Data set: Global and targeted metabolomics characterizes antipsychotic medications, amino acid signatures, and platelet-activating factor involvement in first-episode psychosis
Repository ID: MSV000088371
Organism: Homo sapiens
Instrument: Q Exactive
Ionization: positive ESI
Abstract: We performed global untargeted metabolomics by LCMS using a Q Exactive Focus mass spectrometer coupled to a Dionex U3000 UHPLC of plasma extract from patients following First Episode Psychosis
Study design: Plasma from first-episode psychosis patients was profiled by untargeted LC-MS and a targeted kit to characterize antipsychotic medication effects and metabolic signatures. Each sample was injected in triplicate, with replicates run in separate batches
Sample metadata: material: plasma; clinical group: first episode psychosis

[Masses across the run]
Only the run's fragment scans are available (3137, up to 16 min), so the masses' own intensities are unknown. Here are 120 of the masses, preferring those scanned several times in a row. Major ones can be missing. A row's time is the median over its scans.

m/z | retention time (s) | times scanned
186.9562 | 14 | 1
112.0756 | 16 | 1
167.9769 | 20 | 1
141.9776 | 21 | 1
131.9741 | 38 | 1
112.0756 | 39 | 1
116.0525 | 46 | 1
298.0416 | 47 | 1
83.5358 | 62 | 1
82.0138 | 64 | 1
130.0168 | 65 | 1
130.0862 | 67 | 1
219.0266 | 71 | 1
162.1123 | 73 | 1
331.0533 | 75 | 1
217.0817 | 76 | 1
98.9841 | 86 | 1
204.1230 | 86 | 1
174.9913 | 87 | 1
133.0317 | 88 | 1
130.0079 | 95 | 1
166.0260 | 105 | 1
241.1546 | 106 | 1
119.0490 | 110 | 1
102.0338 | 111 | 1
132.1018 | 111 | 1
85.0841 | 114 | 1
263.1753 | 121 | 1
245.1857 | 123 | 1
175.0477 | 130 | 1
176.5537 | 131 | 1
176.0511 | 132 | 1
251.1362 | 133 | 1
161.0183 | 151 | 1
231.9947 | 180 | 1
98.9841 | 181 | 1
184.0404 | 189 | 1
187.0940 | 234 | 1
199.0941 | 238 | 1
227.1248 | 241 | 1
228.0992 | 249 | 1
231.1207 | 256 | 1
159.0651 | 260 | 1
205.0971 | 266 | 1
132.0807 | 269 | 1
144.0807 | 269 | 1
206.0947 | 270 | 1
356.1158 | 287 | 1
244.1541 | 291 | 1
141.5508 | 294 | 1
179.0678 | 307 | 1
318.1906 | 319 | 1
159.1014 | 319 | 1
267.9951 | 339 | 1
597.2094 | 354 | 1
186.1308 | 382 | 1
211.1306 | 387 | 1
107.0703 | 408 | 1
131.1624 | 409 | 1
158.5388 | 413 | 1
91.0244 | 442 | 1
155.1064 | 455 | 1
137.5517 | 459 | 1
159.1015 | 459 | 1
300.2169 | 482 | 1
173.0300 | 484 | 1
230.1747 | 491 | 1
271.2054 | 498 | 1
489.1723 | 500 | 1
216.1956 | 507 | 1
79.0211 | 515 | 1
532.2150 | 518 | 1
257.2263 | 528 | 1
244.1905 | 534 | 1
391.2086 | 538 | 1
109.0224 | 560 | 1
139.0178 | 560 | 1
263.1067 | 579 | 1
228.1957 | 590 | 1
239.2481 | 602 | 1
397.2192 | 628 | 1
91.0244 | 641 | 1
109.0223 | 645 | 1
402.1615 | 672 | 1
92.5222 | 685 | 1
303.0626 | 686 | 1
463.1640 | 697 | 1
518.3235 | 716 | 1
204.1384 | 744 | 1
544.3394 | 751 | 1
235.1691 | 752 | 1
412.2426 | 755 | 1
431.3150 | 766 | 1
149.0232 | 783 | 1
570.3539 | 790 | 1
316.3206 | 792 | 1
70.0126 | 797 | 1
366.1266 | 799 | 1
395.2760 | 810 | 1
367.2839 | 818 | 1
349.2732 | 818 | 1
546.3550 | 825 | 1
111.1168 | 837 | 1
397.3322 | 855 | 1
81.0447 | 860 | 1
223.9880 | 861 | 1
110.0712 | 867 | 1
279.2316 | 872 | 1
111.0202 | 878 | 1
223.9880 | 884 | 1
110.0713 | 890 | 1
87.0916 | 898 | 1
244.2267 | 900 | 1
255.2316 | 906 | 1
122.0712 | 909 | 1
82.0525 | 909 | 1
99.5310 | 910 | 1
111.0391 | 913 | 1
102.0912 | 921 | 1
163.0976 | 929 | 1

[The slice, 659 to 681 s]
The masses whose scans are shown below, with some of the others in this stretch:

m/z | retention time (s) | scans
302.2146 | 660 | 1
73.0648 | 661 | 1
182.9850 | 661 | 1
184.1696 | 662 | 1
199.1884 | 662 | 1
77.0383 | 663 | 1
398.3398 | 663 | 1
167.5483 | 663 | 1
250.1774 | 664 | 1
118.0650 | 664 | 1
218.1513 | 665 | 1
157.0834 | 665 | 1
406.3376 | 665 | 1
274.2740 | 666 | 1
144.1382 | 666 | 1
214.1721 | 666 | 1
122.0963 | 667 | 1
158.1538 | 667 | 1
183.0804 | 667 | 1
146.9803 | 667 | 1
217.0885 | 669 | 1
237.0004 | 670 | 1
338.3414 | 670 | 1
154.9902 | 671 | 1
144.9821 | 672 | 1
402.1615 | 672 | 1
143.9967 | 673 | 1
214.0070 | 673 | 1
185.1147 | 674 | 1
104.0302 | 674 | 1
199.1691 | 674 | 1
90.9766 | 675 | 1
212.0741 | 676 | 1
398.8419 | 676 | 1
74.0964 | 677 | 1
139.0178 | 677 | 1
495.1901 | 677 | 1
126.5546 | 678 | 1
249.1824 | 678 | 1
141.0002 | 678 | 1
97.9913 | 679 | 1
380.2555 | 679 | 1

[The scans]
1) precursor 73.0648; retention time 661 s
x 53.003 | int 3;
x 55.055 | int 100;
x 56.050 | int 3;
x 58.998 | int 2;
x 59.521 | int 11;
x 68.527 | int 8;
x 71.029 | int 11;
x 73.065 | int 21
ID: C4H9O+; most likely C4H8O as [M+H]+. No structure assigned.
Annotated peaks: 55.055 C4H7+ (H2O lost) | 73.065 C4H9O+ (precursor)
Possible structures for C4H8O [M+H]+ (probability): 26% 2-methylpropanal, CC(C)C=O | 14% Butanone, CCC(C)=O | 13% Butanal, CCCC=O | 5% Tetrahydrofuran, C1CCOC1 | 42% other

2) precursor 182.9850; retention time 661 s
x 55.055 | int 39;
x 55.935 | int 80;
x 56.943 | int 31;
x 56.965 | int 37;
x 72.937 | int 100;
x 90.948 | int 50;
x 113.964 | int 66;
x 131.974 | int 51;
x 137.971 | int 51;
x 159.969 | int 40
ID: Likely inorganic or metal-containing ion.

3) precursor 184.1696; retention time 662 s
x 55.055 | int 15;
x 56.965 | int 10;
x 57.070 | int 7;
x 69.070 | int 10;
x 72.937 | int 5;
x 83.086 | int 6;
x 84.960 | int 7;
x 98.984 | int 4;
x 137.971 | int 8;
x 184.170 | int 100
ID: C11H22NO+; most likely C11H21NO as [M+H]+. No structure assigned.

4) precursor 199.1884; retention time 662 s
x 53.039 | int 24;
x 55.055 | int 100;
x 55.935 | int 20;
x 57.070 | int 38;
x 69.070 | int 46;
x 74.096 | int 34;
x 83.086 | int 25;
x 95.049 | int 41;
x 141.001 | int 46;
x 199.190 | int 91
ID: C12H24NO+; most likely C12H23NO as [M+H]+. No structure assigned. The selected precursor is its M+1 isotope peak.

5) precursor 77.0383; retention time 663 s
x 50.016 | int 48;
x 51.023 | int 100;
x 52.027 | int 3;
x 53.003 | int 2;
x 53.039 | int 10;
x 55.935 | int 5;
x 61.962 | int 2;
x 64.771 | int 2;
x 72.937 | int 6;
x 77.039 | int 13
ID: Tentative composition C6H5+.
Annotated peaks: 50.016 C4H2+• | 51.023 C4H3+ (C2H2 lost) | 77.039 C6H5+ (precursor)
Possible structures for C6H6O [M+H-H2O]+ (probability): 40% Phenol, Oc1ccccc1 | 60% other

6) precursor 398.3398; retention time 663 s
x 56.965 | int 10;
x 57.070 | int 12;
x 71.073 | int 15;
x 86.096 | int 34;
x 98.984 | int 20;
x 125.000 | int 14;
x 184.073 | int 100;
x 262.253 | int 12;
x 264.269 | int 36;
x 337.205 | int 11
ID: Low-mass fragments fit 86.096 C5H12N+, 57.070 C4H9+.

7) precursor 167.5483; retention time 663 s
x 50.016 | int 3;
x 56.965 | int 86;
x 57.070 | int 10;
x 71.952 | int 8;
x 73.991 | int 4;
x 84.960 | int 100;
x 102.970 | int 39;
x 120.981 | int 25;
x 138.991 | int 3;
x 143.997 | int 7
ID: Likely inorganic or metal-containing ion.

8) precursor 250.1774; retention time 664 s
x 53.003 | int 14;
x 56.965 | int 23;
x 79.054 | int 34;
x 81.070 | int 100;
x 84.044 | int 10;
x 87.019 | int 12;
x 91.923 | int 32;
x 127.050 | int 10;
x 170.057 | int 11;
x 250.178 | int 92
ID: The ion is C13H25NNaO2+. This ion alone may not settle the call.
Annotated peaks: 53.003 C3HO+ | 79.054 C6H7+ | 81.070 C6H9+ (C7H16NNaO2 lost) | 84.044 C4H6NO+ (C9H19NaO lost) | 250.178 C13H25NNaO2+ (precursor)

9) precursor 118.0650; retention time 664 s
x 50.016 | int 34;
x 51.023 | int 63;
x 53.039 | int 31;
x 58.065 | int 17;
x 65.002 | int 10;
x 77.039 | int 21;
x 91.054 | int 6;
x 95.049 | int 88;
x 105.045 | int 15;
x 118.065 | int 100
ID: The ion is C8H8N+.
Annotated peaks: 50.016 C4H2+• | 51.023 C4H3+ (C4H5N lost) | 53.039 C4H5+ (C4H3N lost) | 77.039 C6H5+ (C2H3N lost) | 91.054 C7H7+ (HCN lost) | 118.065 C8H8N+ (precursor)

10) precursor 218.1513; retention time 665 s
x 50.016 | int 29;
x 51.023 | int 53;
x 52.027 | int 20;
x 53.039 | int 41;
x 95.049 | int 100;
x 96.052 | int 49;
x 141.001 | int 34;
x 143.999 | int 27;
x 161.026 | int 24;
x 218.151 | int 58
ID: Tentative composition C12H21NNaO+. This ion alone may not settle the call.
Annotated peaks: 50.016 C4H2+• | 51.023 C4H3+ (C8H18NNaO lost) | 53.039 C4H5+ (C8H16NNaO lost) | 95.049 C6H7O+ (C6H14NNa lost) | 218.151 C12H21NNaO+ (precursor)

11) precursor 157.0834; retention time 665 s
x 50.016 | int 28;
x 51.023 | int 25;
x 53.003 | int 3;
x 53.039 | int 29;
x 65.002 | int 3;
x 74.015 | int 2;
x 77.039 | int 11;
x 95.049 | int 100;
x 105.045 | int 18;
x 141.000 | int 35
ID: Unknown.

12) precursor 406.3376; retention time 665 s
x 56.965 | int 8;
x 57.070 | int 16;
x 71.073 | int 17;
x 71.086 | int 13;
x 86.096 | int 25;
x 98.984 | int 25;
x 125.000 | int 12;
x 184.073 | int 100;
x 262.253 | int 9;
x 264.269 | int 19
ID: Low-mass fragments fit 86.096 C5H12N+, 71.086 C5H11+, 57.070 C4H9+.

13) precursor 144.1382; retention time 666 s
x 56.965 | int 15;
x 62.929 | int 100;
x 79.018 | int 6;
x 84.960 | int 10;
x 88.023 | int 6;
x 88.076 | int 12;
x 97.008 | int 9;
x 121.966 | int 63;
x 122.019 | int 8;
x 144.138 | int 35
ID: C8H18NO+; most likely C8H17NO as [M+H]+. No structure assigned. Much of the strong signal is not assigned to this ion.

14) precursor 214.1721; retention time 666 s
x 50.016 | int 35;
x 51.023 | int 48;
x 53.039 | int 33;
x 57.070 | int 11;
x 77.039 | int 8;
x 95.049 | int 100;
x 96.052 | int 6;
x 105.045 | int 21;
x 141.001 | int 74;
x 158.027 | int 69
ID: No confident match or formula.

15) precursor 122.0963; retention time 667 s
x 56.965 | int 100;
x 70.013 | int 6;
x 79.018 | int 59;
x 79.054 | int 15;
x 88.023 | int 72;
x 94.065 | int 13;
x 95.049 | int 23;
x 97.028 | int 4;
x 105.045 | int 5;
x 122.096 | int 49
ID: C8H12N+; most likely C8H11N as [M+H]+. No structure assigned. Much of the strong signal is not assigned to this ion.

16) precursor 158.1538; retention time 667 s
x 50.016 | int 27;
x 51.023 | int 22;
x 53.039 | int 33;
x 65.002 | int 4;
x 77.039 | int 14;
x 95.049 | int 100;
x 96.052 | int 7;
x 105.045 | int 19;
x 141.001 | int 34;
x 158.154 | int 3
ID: Tentative composition C9H20NO+. The call may need more than this one scan. Much of the strong signal is not assigned to this ion.

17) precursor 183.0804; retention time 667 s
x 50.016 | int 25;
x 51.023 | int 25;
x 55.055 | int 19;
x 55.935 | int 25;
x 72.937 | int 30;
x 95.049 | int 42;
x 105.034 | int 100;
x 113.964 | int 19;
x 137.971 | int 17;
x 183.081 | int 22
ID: [M+H]+ of C13H10O; best candidate, uncertain: Benzophenone, O=C(c1ccccc1)c1ccccc1.
Annotated peaks: 50.016 C4H2+• | 51.023 C4H3+ (C9H8O lost) | 95.049 C6H7O+ (C7H4 lost) | 105.034 C7H5O+ (C6H6 lost) | 183.081 C13H11O+ (precursor)
Possible structures for C13H10O [M+H]+ (probability): 53% Benzophenone, O=C(c1ccccc1)c1ccccc1 | 7% 1-phenylhepta-3,5-diyn-1-one, CC#CC#CCC(=O)c1ccccc1 | 40% other

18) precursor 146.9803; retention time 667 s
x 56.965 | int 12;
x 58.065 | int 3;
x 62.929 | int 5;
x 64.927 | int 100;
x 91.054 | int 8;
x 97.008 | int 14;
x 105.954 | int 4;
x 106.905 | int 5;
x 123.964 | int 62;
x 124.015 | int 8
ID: Likely inorganic or metal-containing ion.

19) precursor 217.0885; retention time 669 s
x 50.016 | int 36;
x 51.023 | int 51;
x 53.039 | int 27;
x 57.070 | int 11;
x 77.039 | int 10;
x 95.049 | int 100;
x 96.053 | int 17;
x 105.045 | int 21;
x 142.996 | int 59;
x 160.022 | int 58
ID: Low-mass fragments fit 57.070 C4H9+, 53.039 C4H5+, 51.023 C4H3+.

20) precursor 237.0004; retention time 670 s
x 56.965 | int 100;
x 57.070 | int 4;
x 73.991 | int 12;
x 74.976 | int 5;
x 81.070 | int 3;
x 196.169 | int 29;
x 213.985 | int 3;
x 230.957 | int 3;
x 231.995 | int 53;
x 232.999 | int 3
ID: Likely calcium adduct ion: CaC8H9N2O2S+.

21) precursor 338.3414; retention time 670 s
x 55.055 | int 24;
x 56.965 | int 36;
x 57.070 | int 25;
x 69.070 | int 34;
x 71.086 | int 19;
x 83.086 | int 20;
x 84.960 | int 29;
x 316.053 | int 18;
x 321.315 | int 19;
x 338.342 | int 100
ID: The ion is C22H44NO+.
Annotated peaks: 55.055 C4H7+ | 57.070 C4H9+ | 69.070 C5H9+ | 71.086 C5H11+ | 83.086 C6H11+ | 321.315 C22H41O+ (NH3 lost) | 338.342 C22H44NO+ (precursor)

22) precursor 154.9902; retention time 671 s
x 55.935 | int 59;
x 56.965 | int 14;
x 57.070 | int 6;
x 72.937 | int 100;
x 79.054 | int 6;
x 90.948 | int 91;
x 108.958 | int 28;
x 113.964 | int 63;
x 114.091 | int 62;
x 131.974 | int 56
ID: Likely inorganic or metal-containing ion.

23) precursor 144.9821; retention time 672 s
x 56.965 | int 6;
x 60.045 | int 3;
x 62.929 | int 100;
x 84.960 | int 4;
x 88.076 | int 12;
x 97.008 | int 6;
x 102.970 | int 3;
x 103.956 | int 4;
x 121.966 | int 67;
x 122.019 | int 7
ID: Likely inorganic or metal-containing ion.

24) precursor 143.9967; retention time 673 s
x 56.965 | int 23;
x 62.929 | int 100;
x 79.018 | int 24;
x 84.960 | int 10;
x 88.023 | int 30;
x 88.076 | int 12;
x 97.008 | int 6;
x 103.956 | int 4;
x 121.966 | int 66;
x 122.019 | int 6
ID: Likely inorganic or metal-containing ion.

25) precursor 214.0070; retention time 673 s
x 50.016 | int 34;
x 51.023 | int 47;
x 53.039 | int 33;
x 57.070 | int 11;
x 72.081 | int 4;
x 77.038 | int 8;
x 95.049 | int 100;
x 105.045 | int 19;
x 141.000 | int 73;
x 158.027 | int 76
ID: Unknown.

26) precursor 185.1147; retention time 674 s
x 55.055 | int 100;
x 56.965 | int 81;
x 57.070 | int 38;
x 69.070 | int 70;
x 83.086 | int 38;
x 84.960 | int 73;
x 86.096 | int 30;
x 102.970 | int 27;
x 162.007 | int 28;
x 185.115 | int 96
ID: Low-mass fragments fit 57.070 C4H9+.

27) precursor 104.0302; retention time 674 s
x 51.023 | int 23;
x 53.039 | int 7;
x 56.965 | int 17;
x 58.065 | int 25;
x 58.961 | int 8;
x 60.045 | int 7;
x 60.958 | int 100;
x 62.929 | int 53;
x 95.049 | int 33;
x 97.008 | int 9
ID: No annotation.

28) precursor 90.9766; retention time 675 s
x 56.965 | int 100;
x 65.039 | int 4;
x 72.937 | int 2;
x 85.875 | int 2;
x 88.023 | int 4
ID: Likely salt cluster ion. A better scan would help confirm this.

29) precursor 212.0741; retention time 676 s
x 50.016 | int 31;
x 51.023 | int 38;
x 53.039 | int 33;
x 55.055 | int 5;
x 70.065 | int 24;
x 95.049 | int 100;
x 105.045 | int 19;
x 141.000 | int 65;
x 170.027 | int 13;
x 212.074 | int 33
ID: Tentative composition C10H14NO2S+.
Annotated peaks: 50.016 C4H2+• | 51.023 C4H3+ (C6H11NO2S lost) | 53.039 C4H5+ (C6H9NO2S lost) | 55.055 C4H7+ (C6H7NO2S lost) | 70.065 C4H8N+ (C6H6O2S lost) | 95.049 C6H7O+ (C4H7NOS lost) | 141.000 C6H5O2S+ (C4H9N lost) | 170.027 C7H8NO2S+ (C3H6 lost) | 212.074 C10H14NO2S+ (precursor)
Possible structures for C10H13NO2S [M+H]+ (probability): 44% 1-(benzenesulfonyl)pyrrolidine, O=S(=O)(c1ccccc1)N1CCCC1 | 56% other

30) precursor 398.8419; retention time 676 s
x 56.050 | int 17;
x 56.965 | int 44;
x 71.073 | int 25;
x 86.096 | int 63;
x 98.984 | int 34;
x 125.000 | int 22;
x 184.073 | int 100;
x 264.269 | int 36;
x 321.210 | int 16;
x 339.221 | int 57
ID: Low-mass fragments fit 86.096 C5H12N+, 56.050 C3H6N+.

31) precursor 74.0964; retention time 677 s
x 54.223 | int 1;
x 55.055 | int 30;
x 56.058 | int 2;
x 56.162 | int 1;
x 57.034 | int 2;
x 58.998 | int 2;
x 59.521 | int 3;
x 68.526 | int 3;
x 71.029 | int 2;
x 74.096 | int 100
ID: Tentative composition C4H12N+.

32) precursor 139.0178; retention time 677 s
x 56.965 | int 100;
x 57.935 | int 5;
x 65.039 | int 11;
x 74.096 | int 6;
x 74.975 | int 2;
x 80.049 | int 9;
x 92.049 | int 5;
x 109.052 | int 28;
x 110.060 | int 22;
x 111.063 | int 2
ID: Low-mass fragments fit 92.049 C6H6N+, 65.039 C5H5+.

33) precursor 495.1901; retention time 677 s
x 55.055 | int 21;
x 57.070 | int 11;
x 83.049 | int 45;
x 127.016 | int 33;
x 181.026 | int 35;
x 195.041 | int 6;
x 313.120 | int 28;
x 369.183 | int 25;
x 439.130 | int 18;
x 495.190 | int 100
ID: Likely metal adduct ion.

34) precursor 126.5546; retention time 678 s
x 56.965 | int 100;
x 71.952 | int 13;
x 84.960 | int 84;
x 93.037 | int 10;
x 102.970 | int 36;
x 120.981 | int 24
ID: Likely inorganic or metal-containing ion.

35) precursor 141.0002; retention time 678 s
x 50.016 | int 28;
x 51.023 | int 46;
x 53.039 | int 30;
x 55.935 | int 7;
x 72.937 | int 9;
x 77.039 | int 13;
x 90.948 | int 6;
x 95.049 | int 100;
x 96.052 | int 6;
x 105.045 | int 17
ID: The ion is C6H5O2S+. Much of the strong signal is not assigned to this ion.

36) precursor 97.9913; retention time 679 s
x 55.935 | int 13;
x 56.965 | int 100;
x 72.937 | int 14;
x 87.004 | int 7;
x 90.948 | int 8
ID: Likely inorganic or metal-containing ion.

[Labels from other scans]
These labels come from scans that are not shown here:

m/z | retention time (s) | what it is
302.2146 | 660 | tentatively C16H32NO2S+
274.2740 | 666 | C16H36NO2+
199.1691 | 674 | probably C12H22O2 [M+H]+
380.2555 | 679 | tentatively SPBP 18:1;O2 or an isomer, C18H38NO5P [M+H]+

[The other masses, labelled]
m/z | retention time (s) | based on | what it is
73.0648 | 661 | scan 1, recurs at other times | probably C4H8O [M+H]+ (perhaps background, or a peak's tail)
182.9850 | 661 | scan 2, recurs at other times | probably an inorganic or metal-containing ion (perhaps background, or a peak's tail)
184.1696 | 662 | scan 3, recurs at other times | probably C11H21NO [M+H]+ (perhaps background, or a peak's tail)
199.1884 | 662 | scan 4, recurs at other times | perhaps an isotope peak of C12H24NO+ (perhaps background, or a peak's tail)
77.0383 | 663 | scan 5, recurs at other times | tentatively C6H5+ (perhaps background, or a peak's tail)
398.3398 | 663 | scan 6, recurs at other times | no label (perhaps background, or a peak's tail)
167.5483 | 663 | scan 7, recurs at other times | probably an inorganic or metal-containing ion (perhaps background, or a peak's tail)
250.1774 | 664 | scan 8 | probably C13H25NNaO2+
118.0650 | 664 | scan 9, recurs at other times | C8H8N+ (perhaps background, or a peak's tail)
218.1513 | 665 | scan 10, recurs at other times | tentatively C12H21NNaO+ (perhaps background, or a peak's tail)
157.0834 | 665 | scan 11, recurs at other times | no label (perhaps background, or a peak's tail)
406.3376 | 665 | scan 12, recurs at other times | no label (perhaps background, or a peak's tail)
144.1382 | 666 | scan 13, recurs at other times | probably C8H17NO [M+H]+ (the spectrum may be mixed) (perhaps background, or a peak's tail)
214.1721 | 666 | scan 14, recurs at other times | no label (perhaps background, or a peak's tail)
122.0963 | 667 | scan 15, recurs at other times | probably C8H11N [M+H]+ (the spectrum may be mixed) (perhaps background, or a peak's tail)
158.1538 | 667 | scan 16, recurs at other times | tentatively C9H20NO+ (the spectrum may be mixed) (perhaps background, or a peak's tail)
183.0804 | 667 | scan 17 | tentatively Benzophenone, C13H10O [M+H]+, usually a lab contaminant
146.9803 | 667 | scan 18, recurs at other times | probably an inorganic or metal-containing ion (perhaps background, or a peak's tail)
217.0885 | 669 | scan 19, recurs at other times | no label (perhaps background, or a peak's tail)
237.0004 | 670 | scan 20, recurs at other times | probably a calcium adduct ion (perhaps background, or a peak's tail)
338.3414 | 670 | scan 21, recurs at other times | C22H44NO+ (perhaps background, or a peak's tail)
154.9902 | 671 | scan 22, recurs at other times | probably an inorganic or metal-containing ion (perhaps background, or a peak's tail)
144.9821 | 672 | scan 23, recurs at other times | probably an inorganic or metal-containing ion (perhaps background, or a peak's tail)
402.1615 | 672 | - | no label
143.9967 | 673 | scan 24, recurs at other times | probably an inorganic or metal-containing ion (perhaps background, or a peak's tail)
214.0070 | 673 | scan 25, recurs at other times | no label (perhaps background, or a peak's tail)
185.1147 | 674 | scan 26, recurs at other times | no label (perhaps background, or a peak's tail)
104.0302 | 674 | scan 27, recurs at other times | no label (perhaps background, or a peak's tail)
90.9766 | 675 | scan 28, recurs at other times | probably a salt cluster ion (perhaps background, or a peak's tail)
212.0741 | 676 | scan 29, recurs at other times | tentatively C10H14NO2S+ (perhaps background, or a peak's tail)
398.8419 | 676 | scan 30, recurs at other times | no label (perhaps background, or a peak's tail)
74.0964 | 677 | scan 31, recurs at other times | tentatively C4H12N+ (perhaps background, or a peak's tail)
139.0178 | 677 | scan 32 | no label
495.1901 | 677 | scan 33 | probably a metal adduct ion
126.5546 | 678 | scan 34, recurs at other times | probably an inorganic or metal-containing ion (perhaps background, or a peak's tail)
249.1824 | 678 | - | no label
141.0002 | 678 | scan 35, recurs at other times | probably C6H5O2S+ (the spectrum may be mixed) (perhaps background, or a peak's tail)
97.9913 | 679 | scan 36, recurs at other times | probably an inorganic or metal-containing ion (perhaps background, or a peak's tail)